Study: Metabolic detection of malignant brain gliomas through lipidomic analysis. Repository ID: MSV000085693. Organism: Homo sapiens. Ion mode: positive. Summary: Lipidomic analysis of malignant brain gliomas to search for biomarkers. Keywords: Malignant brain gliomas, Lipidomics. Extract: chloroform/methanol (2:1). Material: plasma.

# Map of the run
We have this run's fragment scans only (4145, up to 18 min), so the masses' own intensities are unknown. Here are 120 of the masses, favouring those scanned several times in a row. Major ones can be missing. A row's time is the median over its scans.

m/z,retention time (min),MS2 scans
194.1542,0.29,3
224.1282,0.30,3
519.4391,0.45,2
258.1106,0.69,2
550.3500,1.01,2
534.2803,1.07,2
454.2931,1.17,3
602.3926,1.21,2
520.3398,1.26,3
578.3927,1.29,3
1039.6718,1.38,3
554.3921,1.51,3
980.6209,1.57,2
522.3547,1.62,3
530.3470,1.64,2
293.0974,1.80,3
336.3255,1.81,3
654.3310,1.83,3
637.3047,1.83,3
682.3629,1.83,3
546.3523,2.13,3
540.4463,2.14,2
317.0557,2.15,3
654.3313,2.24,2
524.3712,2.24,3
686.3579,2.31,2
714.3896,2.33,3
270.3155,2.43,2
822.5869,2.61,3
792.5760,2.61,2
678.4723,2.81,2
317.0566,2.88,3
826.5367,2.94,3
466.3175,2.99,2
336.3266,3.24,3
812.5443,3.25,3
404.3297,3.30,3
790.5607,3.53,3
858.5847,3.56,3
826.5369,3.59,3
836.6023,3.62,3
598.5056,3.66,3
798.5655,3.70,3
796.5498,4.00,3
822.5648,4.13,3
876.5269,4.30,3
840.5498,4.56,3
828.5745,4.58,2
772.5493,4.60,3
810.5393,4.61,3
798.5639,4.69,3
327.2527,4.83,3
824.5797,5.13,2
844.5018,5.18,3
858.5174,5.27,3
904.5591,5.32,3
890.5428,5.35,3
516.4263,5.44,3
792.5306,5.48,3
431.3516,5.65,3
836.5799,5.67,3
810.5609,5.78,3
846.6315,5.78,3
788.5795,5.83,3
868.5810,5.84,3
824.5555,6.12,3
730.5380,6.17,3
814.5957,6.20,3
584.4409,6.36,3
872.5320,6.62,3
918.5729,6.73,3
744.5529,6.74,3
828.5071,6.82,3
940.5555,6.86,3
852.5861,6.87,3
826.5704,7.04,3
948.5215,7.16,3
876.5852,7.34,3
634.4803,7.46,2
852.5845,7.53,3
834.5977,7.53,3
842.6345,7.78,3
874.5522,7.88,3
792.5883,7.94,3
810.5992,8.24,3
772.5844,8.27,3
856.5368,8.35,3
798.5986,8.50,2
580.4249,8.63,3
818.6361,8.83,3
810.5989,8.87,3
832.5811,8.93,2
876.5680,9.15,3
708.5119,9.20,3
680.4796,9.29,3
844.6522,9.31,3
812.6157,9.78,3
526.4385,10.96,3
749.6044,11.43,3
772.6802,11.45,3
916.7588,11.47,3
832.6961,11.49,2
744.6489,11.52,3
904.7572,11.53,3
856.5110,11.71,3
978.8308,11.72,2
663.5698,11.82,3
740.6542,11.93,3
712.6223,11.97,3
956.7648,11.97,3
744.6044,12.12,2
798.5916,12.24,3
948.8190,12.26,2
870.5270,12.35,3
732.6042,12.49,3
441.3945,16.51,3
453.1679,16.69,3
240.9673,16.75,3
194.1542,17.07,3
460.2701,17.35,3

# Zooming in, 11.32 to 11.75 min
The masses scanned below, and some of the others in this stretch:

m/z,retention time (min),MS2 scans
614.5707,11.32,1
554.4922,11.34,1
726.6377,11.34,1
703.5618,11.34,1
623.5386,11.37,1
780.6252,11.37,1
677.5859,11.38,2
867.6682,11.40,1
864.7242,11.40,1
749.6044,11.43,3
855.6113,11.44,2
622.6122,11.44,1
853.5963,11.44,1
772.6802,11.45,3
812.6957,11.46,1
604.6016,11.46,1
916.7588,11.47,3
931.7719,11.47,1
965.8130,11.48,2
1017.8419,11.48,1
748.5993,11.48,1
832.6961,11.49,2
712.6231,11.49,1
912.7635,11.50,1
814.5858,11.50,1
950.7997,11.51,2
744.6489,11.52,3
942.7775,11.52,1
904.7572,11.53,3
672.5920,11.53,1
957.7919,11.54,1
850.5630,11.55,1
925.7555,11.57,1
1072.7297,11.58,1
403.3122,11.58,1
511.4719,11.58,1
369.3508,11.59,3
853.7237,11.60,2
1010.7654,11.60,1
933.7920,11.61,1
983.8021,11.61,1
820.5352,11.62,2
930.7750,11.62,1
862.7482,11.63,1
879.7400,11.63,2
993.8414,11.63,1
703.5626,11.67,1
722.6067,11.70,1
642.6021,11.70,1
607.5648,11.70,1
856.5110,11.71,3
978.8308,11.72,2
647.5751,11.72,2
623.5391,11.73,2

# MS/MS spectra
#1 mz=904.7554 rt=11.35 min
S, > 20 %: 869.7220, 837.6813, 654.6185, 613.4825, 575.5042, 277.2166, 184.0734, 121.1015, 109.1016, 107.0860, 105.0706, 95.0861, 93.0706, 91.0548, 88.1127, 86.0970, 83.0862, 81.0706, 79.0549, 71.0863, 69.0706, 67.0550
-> Mass differences fit H2O + NH3 to 869.7220. By mass alone: 121.1015 C9H13+, 109.1016 C8H13+, 107.0860 C8H11+, 105.0706 C8H9+, 95.0861 C7H11+, 93.0706 C7H9+, 91.0548 C7H7+, 88.1127 C5H14N+, 86.0970 C5H12N+, 83.0862 C6H11+, 81.0706 C6H9+, 79.0549 C6H7+, 71.0863 C5H11+, 69.0706 C5H9+, 67.0550 C5H7+. No confident formula. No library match.

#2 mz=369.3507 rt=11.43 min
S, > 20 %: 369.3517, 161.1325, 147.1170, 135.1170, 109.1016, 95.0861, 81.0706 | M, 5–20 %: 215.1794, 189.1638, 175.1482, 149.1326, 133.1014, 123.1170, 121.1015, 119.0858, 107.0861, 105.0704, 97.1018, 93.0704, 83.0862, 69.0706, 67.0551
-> Composition C27H45+; not identified further. Class: Steroids and steroid derivatives. Possibly formed in the source.
Peak assignments: 369.3517 = precursor; 215.1794 = C16H23+; 189.1638 = C14H21+; 175.1482 = C13H19+; 161.1325 = C12H17+; 149.1326 = C11H17+; 147.1170 = C11H15+; 135.1170 = C10H15+; 133.1014 = C10H13+; 123.1170 = C9H15+; 121.1015 = C9H13+; 119.0858 = C9H11+; 109.1016 = C8H13+; 107.0861 = C8H11+; 105.0704 = C8H9+; 97.1018 = C7H13+; 95.0861 = C7H11+; 93.0704 = C7H9+; 83.0862 = C6H11+; 81.0706 = C6H9+; 69.0706 = C5H9+; 67.0551 = C5H7+

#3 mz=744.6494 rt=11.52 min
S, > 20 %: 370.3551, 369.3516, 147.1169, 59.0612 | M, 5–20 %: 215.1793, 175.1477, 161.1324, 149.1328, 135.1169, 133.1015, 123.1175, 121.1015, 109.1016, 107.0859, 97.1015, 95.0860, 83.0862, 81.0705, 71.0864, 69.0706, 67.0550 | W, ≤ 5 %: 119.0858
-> C47H86NO5+; most likely C47H82O5 as [M+NH4]+. No structure assigned.
Peak assignments: 369.3516 = C27H45+; 215.1793 = C16H23+; 175.1477 = C13H19+; 161.1324 = C12H17+; 149.1328 = C11H17+; 147.1169 = C11H15+; 135.1169 = C10H15+; 133.1015 = C10H13+; 123.1175 = C9H15+; 121.1015 = C9H13+; 119.0858 = C9H11+; 109.1016 = C8H13+; 107.0859 = C8H11+; 97.1015 = C7H13+; 95.0860 = C7H11+; 83.0862 = C6H11+; 81.0705 = C6H9+; 71.0864 = C5H11+; 69.0706 = C5H9+; 67.0550 = C5H7+

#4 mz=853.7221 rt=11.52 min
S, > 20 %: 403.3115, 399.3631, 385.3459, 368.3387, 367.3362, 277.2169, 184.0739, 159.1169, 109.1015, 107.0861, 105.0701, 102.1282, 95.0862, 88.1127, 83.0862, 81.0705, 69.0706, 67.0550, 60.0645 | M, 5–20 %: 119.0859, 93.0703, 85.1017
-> Tentative composition C50H97N2O8+. This ion alone may not settle the call.
Peak assignments: 403.3115 = C28H39N2+; 399.3631 = C28H47O+; 367.3362 = C27H43+; 277.2169 = C18H29O2+; 159.1169 = C12H15+; 119.0859 = C9H11+; 109.1015 = C8H13+; 107.0861 = C8H11+; 105.0701 = C8H9+; 102.1282 = C6H16N+; 95.0862 = C7H11+; 93.0703 = C7H9+; 88.1127 = C5H14N+; 85.1017 = C6H13+; 83.0862 = C6H11+; 81.0705 = C6H9+; 69.0706 = C5H9+; 67.0550 = C5H7+

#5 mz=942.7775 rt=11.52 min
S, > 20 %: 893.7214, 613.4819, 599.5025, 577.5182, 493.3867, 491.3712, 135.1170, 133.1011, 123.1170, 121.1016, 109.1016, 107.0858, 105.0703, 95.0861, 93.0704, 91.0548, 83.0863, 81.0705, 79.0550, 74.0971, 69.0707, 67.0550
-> By mass alone: 135.1170 C10H15+, 133.1011 C10H13+, 123.1170 C9H15+, 121.1016 C9H13+, 109.1016 C8H13+, 107.0858 C8H11+, 105.0703 C8H9+, 95.0861 C7H11+, 93.0704 C7H9+, 91.0548 C7H7+, 83.0863 C6H11+, 81.0705 C6H9+, 79.0550 C6H7+, 74.0971 C4H12N+, 69.0707 C5H9+, 67.0550 C5H7+. No confident formula. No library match.

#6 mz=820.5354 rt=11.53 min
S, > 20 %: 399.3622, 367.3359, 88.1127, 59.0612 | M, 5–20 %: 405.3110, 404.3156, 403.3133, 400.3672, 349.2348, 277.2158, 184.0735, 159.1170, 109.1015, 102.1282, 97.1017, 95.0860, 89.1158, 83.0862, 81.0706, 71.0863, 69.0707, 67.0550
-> By mass alone: 159.1170 C12H15+, 109.1015 C8H13+, 102.1282 C6H16N+, 97.1017 C7H13+, 95.0860 C7H11+, 88.1127 C5H14N+, 83.0862 C6H11+, 81.0706 C6H9+, 71.0863 C5H11+, 69.0707 C5H9+, 67.0550 C5H7+, 59.0612 C2H7N2+. No confident formula. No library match.

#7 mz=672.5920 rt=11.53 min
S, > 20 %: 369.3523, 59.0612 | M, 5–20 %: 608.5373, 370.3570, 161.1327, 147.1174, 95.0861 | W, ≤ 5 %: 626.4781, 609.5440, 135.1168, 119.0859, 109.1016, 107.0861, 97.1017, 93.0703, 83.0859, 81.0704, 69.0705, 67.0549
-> By mass alone: 161.1327 C12H17+, 147.1174 C11H15+, 95.0861 C7H11+, 59.0612 C2H7N2+. No confident formula. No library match.

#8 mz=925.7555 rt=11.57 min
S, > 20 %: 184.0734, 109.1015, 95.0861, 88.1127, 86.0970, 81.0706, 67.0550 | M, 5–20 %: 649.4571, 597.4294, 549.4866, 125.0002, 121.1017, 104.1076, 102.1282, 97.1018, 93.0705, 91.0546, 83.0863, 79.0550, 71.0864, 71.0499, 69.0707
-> By mass alone: 121.1017 C9H13+, 109.1015 C8H13+, 104.1076 C5H14NO+, 102.1282 C6H16N+, 97.1018 C7H13+, 95.0861 C7H11+, 93.0705 C7H9+, 91.0546 C7H7+, 88.1127 C5H14N+, 86.0970 C5H12N+, 83.0863 C6H11+, 81.0706 C6H9+, 79.0550 C6H7+, 71.0864 C5H11+, 71.0499 C4H7O+, 69.0707 C5H9+, 67.0550 C5H7+. No confident formula. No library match.

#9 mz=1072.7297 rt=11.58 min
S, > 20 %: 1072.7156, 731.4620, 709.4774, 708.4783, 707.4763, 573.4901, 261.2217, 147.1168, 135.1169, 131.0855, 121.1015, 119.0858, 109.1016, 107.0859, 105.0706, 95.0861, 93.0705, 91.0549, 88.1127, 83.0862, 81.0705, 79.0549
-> By mass alone: 147.1168 C11H15+, 135.1169 C10H15+, 131.0855 C10H11+, 121.1015 C9H13+, 119.0858 C9H11+, 109.1016 C8H13+, 107.0859 C8H11+, 105.0706 C8H9+, 95.0861 C7H11+, 93.0705 C7H9+, 91.0549 C7H7+, 88.1127 C5H14N+, 83.0862 C6H11+, 81.0705 C6H9+, 79.0549 C6H7+. No confident formula. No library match.

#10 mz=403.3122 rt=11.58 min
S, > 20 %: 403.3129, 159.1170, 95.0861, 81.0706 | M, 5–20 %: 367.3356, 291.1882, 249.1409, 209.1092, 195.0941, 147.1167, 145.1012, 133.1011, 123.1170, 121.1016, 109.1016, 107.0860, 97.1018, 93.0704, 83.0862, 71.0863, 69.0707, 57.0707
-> Mass differences fit HCl to 367.3356. By mass alone: 159.1170 C12H15+, 147.1167 C11H15+, 145.1012 C11H13+, 133.1011 C10H13+, 123.1170 C9H15+, 121.1016 C9H13+, 109.1016 C8H13+, 107.0860 C8H11+, 97.1018 C7H13+, 95.0861 C7H11+, 93.0704 C7H9+, 83.0862 C6H11+, 81.0706 C6H9+, 71.0863 C5H11+, 69.0707 C5H9+, 57.0707 C4H9+. Ranked ion formulas (unconfirmed): C27H44Cl+ 0.10. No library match.

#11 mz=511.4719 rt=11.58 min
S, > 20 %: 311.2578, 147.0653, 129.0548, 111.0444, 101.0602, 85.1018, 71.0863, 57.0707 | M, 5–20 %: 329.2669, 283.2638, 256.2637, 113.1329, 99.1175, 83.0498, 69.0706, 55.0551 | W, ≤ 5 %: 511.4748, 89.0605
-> Composition C32H63O4+; not identified further. Class: Fatty Acyls.
Peak assignments: 511.4748 = precursor; 311.2578 = C19H35O3+; 283.2638 = C18H35O2+; 147.0653 = C6H11O4+; 129.0548 = C6H9O3+; 113.1329 = C8H17+; 111.0444 = C6H7O2+; 101.0602 = C5H9O2+; 99.1175 = C7H15+; 85.1018 = C6H13+; 83.0498 = C5H7O+; 71.0863 = C5H11+; 69.0706 = C5H9+; 57.0707 = C4H9+; 55.0551 = C4H7+

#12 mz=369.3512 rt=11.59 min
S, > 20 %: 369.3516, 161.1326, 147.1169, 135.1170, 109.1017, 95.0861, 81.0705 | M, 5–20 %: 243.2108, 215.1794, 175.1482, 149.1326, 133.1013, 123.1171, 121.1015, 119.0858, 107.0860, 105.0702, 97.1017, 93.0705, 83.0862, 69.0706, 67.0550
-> Composition C27H45+; not identified further.
Peak assignments: 369.3516 = precursor; 243.2108 = C18H27+; 215.1794 = C16H23+; 175.1482 = C13H19+; 161.1326 = C12H17+; 149.1326 = C11H17+; 147.1169 = C11H15+; 135.1170 = C10H15+; 133.1013 = C10H13+; 123.1171 = C9H15+; 121.1015 = C9H13+; 119.0858 = C9H11+; 109.1017 = C8H13+; 107.0860 = C8H11+; 105.0702 = C8H9+; 97.1017 = C7H13+; 95.0861 = C7H11+; 93.0705 = C7H9+; 83.0862 = C6H11+; 81.0705 = C6H9+; 69.0706 = C5H9+; 67.0550 = C5H7+

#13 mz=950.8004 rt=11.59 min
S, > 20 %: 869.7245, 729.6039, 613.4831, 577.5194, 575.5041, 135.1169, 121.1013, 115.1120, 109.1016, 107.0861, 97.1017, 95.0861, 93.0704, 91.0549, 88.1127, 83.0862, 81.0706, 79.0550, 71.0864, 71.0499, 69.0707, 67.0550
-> By mass alone: 135.1169 C10H15+, 121.1013 C9H13+, 109.1016 C8H13+, 107.0861 C8H11+, 97.1017 C7H13+, 95.0861 C7H11+, 93.0704 C7H9+, 91.0549 C7H7+, 88.1127 C5H14N+, 83.0862 C6H11+, 81.0706 C6H9+, 79.0550 C6H7+, 71.0864 C5H11+, 71.0499 C4H7O+, 69.0707 C5H9+, 67.0550 C5H7+. No confident formula. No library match.

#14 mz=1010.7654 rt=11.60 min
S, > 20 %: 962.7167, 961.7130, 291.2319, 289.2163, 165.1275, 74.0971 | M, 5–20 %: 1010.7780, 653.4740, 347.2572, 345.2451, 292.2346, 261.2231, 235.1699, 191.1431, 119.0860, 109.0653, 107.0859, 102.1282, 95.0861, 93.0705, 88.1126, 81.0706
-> Tentative composition C61H104NO10+.
Peak assignments: 1010.7780 = precursor; 961.7130 = C60H97O9+; 347.2572 = C22H35O3+; 345.2451 = C22H33O3+; 291.2319 = C19H31O2+; 289.2163 = C19H29O2+; 261.2231 = C18H29O+; 235.1699 = C15H23O2+; 191.1431 = C13H19O+; 165.1275 = C11H17O+; 119.0860 = C9H11+; 109.0653 = C7H9O+; 107.0859 = C8H11+; 95.0861 = C7H11+; 93.0705 = C7H9+; 81.0706 = C6H9+

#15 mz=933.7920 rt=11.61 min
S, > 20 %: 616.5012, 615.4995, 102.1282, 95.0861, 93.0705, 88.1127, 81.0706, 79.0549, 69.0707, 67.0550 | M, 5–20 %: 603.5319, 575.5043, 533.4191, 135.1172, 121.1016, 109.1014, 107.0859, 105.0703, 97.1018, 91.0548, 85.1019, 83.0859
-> Tentative composition C57H106NO8+. What was isolated is the M+1 isotope of that ion.

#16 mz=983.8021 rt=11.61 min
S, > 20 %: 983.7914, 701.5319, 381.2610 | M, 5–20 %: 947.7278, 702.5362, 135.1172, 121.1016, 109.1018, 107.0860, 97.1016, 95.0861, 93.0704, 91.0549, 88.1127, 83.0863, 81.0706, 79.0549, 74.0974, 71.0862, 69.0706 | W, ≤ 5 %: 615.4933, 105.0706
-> By mass alone: 135.1172 C10H15+, 121.1016 C9H13+, 109.1018 C8H13+, 107.0860 C8H11+, 105.0706 C8H9+, 97.1016 C7H13+, 95.0861 C7H11+, 93.0704 C7H9+, 91.0549 C7H7+, 88.1127 C5H14N+, 83.0863 C6H11+, 81.0706 C6H9+, 79.0549 C6H7+, 74.0974 C4H12N+, 71.0862 C5H11+, 69.0706 C5H9+. No confident formula. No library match.

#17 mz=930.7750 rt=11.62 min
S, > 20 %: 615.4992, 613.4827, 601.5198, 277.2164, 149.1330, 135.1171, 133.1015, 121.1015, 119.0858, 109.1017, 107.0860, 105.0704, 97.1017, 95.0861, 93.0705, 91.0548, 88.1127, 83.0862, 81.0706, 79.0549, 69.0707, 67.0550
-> Tentative composition C57H104NO8+.
Peak assignments: 615.4992 = C39H67O5+; 613.4827 = C39H65O5+; 601.5198 = C39H69O4+; 277.2164 = C18H29O2+; 149.1330 = C11H17+; 135.1171 = C10H15+; 133.1015 = C10H13+; 121.1015 = C9H13+; 119.0858 = C9H11+; 109.1017 = C8H13+; 107.0860 = C8H11+; 105.0704 = C8H9+; 97.1017 = C7H13+; 95.0861 = C7H11+; 93.0705 = C7H9+; 91.0548 = C7H7+; 83.0862 = C6H11+; 81.0706 = C6H9+; 79.0549 = C6H7+; 69.0707 = C5H9+; 67.0550 = C5H7+

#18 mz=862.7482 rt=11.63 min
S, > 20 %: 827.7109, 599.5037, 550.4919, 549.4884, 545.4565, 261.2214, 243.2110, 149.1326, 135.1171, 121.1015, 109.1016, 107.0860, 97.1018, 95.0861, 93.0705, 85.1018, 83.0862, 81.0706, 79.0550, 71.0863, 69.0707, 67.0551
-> C53H100NO7+; most likely C53H96O7 as [M+NH4]+. No structure assigned.
Peak assignments: 827.7109 = C53H95O6+ (loss of H2O + NH3); 549.4884 = C35H65O4+; 545.4565 = C35H61O4+; 261.2214 = C18H29O+; 243.2110 = C18H27+; 149.1326 = C11H17+; 135.1171 = C10H15+; 121.1015 = C9H13+; 109.1016 = C8H13+; 107.0860 = C8H11+; 97.1018 = C7H13+; 95.0861 = C7H11+; 93.0705 = C7H9+; 85.1018 = C6H13+; 83.0862 = C6H11+; 81.0706 = C6H9+; 79.0550 = C6H7+; 71.0863 = C5H11+; 69.0707 = C5H9+; 67.0551 = C5H7+

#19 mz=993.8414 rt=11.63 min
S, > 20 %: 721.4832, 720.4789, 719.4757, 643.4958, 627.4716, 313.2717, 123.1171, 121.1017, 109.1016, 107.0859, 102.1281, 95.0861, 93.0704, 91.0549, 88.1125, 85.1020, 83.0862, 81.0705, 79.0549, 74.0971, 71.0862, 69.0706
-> By mass alone: 123.1171 C9H15+, 121.1017 C9H13+, 109.1016 C8H13+, 107.0859 C8H11+, 102.1281 C6H16N+, 95.0861 C7H11+, 93.0704 C7H9+, 91.0549 C7H7+, 88.1125 C5H14N+, 85.1020 C6H13+, 83.0862 C6H11+, 81.0705 C6H9+, 79.0549 C6H7+, 74.0971 C4H12N+, 71.0862 C5H11+, 69.0706 C5H9+. No confident formula. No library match.

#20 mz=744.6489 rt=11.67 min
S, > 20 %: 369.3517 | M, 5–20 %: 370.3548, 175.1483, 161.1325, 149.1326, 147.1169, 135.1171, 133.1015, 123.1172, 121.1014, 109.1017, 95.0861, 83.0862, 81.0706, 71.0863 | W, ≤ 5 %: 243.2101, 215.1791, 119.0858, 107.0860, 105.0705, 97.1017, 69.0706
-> C47H86NO5+; most likely C47H82O5 as [M+NH4]+. No structure assigned.
Peak assignments: 369.3517 = C27H45+; 243.2101 = C18H27+; 215.1791 = C16H23+; 175.1483 = C13H19+; 161.1325 = C12H17+; 149.1326 = C11H17+; 147.1169 = C11H15+; 135.1171 = C10H15+; 133.1015 = C10H13+; 123.1172 = C9H15+; 121.1014 = C9H13+; 109.1017 = C8H13+; 107.0860 = C8H11+; 105.0705 = C8H9+; 97.1017 = C7H13+; 95.0861 = C7H11+; 83.0862 = C6H11+; 81.0706 = C6H9+; 71.0863 = C5H11+; 69.0706 = C5H9+

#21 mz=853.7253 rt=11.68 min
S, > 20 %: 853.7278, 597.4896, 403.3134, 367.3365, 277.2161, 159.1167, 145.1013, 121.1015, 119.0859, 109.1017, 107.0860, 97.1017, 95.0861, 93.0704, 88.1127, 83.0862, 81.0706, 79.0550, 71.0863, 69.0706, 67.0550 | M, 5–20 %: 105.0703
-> Tentative composition C53H98NaO6+. This scan alone may not settle the call.
Peak assignments: 853.7278 = precursor; 597.4896 = C37H66NaO4+; 159.1167 = C12H15+; 145.1013 = C11H13+; 121.1015 = C9H13+; 119.0859 = C9H11+; 109.1017 = C8H13+; 107.0860 = C8H11+; 105.0703 = C8H9+; 97.1017 = C7H13+; 95.0861 = C7H11+; 93.0704 = C7H9+; 83.0862 = C6H11+; 81.0706 = C6H9+; 79.0550 = C6H7+; 71.0863 = C5H11+; 69.0706 = C5H9+; 67.0550 = C5H7+

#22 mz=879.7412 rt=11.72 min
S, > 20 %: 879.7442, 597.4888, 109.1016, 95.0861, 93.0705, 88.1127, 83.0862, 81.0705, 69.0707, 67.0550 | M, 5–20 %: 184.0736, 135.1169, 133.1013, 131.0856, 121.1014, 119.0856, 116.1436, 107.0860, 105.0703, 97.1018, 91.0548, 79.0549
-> Tentative composition C57H99O6+.
Peak assignments: 879.7442 = precursor; 597.4888 = C39H65O4+; 135.1169 = C10H15+; 133.1013 = C10H13+; 131.0856 = C10H11+; 121.1014 = C9H13+; 119.0856 = C9H11+; 109.1016 = C8H13+; 107.0860 = C8H11+; 105.0703 = C8H9+; 97.1018 = C7H13+; 95.0861 = C7H11+; 93.0705 = C7H9+; 91.0548 = C7H7+; 83.0862 = C6H11+; 81.0705 = C6H9+; 79.0549 = C6H7+; 69.0707 = C5H9+; 67.0550 = C5H7+

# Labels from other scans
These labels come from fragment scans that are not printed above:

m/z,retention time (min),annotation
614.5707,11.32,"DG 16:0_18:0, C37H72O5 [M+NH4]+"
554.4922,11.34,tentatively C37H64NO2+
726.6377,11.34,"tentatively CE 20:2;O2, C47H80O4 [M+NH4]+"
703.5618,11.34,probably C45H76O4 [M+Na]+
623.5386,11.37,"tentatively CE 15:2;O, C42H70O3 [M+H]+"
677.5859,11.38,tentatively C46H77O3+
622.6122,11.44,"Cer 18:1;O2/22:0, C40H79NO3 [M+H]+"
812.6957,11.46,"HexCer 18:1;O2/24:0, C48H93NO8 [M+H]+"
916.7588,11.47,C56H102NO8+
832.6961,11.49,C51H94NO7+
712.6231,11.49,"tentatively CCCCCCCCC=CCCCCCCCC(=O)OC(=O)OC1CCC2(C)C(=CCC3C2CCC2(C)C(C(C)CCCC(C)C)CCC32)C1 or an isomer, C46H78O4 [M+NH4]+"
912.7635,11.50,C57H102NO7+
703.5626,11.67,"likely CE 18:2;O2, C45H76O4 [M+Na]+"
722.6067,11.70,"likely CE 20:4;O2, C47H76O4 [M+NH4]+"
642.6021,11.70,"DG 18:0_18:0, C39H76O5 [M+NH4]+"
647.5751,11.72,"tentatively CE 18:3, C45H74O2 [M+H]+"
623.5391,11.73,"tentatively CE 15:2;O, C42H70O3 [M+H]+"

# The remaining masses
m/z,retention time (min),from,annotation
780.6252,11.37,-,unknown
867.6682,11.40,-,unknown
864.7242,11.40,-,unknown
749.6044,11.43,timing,probably [M+Na]+ of the molecule that gives 744.6489 (C47H82O5)
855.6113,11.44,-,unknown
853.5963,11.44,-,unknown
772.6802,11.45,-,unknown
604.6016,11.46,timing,probably [M+H-H2O]+ of the molecule that gives 622.6122 (Cer 18:1;O2/22:0)
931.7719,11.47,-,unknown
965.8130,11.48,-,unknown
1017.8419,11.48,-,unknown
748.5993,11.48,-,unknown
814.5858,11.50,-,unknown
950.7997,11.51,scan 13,unknown
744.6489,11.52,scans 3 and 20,probably C47H82O5 [M+NH4]+
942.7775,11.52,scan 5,unknown
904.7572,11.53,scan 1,unknown
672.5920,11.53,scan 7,unknown
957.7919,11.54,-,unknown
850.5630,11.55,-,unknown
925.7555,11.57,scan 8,unknown
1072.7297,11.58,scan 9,unknown
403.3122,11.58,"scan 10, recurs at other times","unknown (perhaps background, or a peak's tail)"
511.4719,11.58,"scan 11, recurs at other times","C32H63O4+ (perhaps background, or a peak's tail)"
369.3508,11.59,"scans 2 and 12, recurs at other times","C27H45+ (perhaps background, or a peak's tail)"
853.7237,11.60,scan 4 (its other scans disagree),tentatively C50H97N2O8+
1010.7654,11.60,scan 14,tentatively C61H104NO10+
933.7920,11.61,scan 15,perhaps an isotope peak of C57H106NO8+
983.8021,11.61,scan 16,unknown
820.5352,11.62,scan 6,unknown
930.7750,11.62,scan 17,tentatively C57H104NO8+
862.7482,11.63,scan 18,probably C53H96O7 [M+NH4]+
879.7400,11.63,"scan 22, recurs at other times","tentatively C57H99O6+ (perhaps background, or a peak's tail)"
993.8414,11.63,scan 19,unknown
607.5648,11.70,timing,probably [M+H-H2O]+ of the molecule that gives 642.6021 (DG 18:0_18:0)
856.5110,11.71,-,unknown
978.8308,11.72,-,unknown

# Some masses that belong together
- At 11.44 min, 2 masses probably come from one molecule, Cer 18:1;O2/22:0 (C40H79NO3): 622.6122 [M+H]+ and 604.6016 [M+H-H2O]+.
- At 11.52 min, 2 masses probably come from one molecule, C47H82O5: 744.6489 [M+NH4]+ and 749.6044 [M+Na]+.
- At 11.70 min, 2 masses probably come from one molecule, DG 18:0_18:0 (C39H76O5): 642.6021 [M+NH4]+ and 607.5648 [M+H-H2O]+.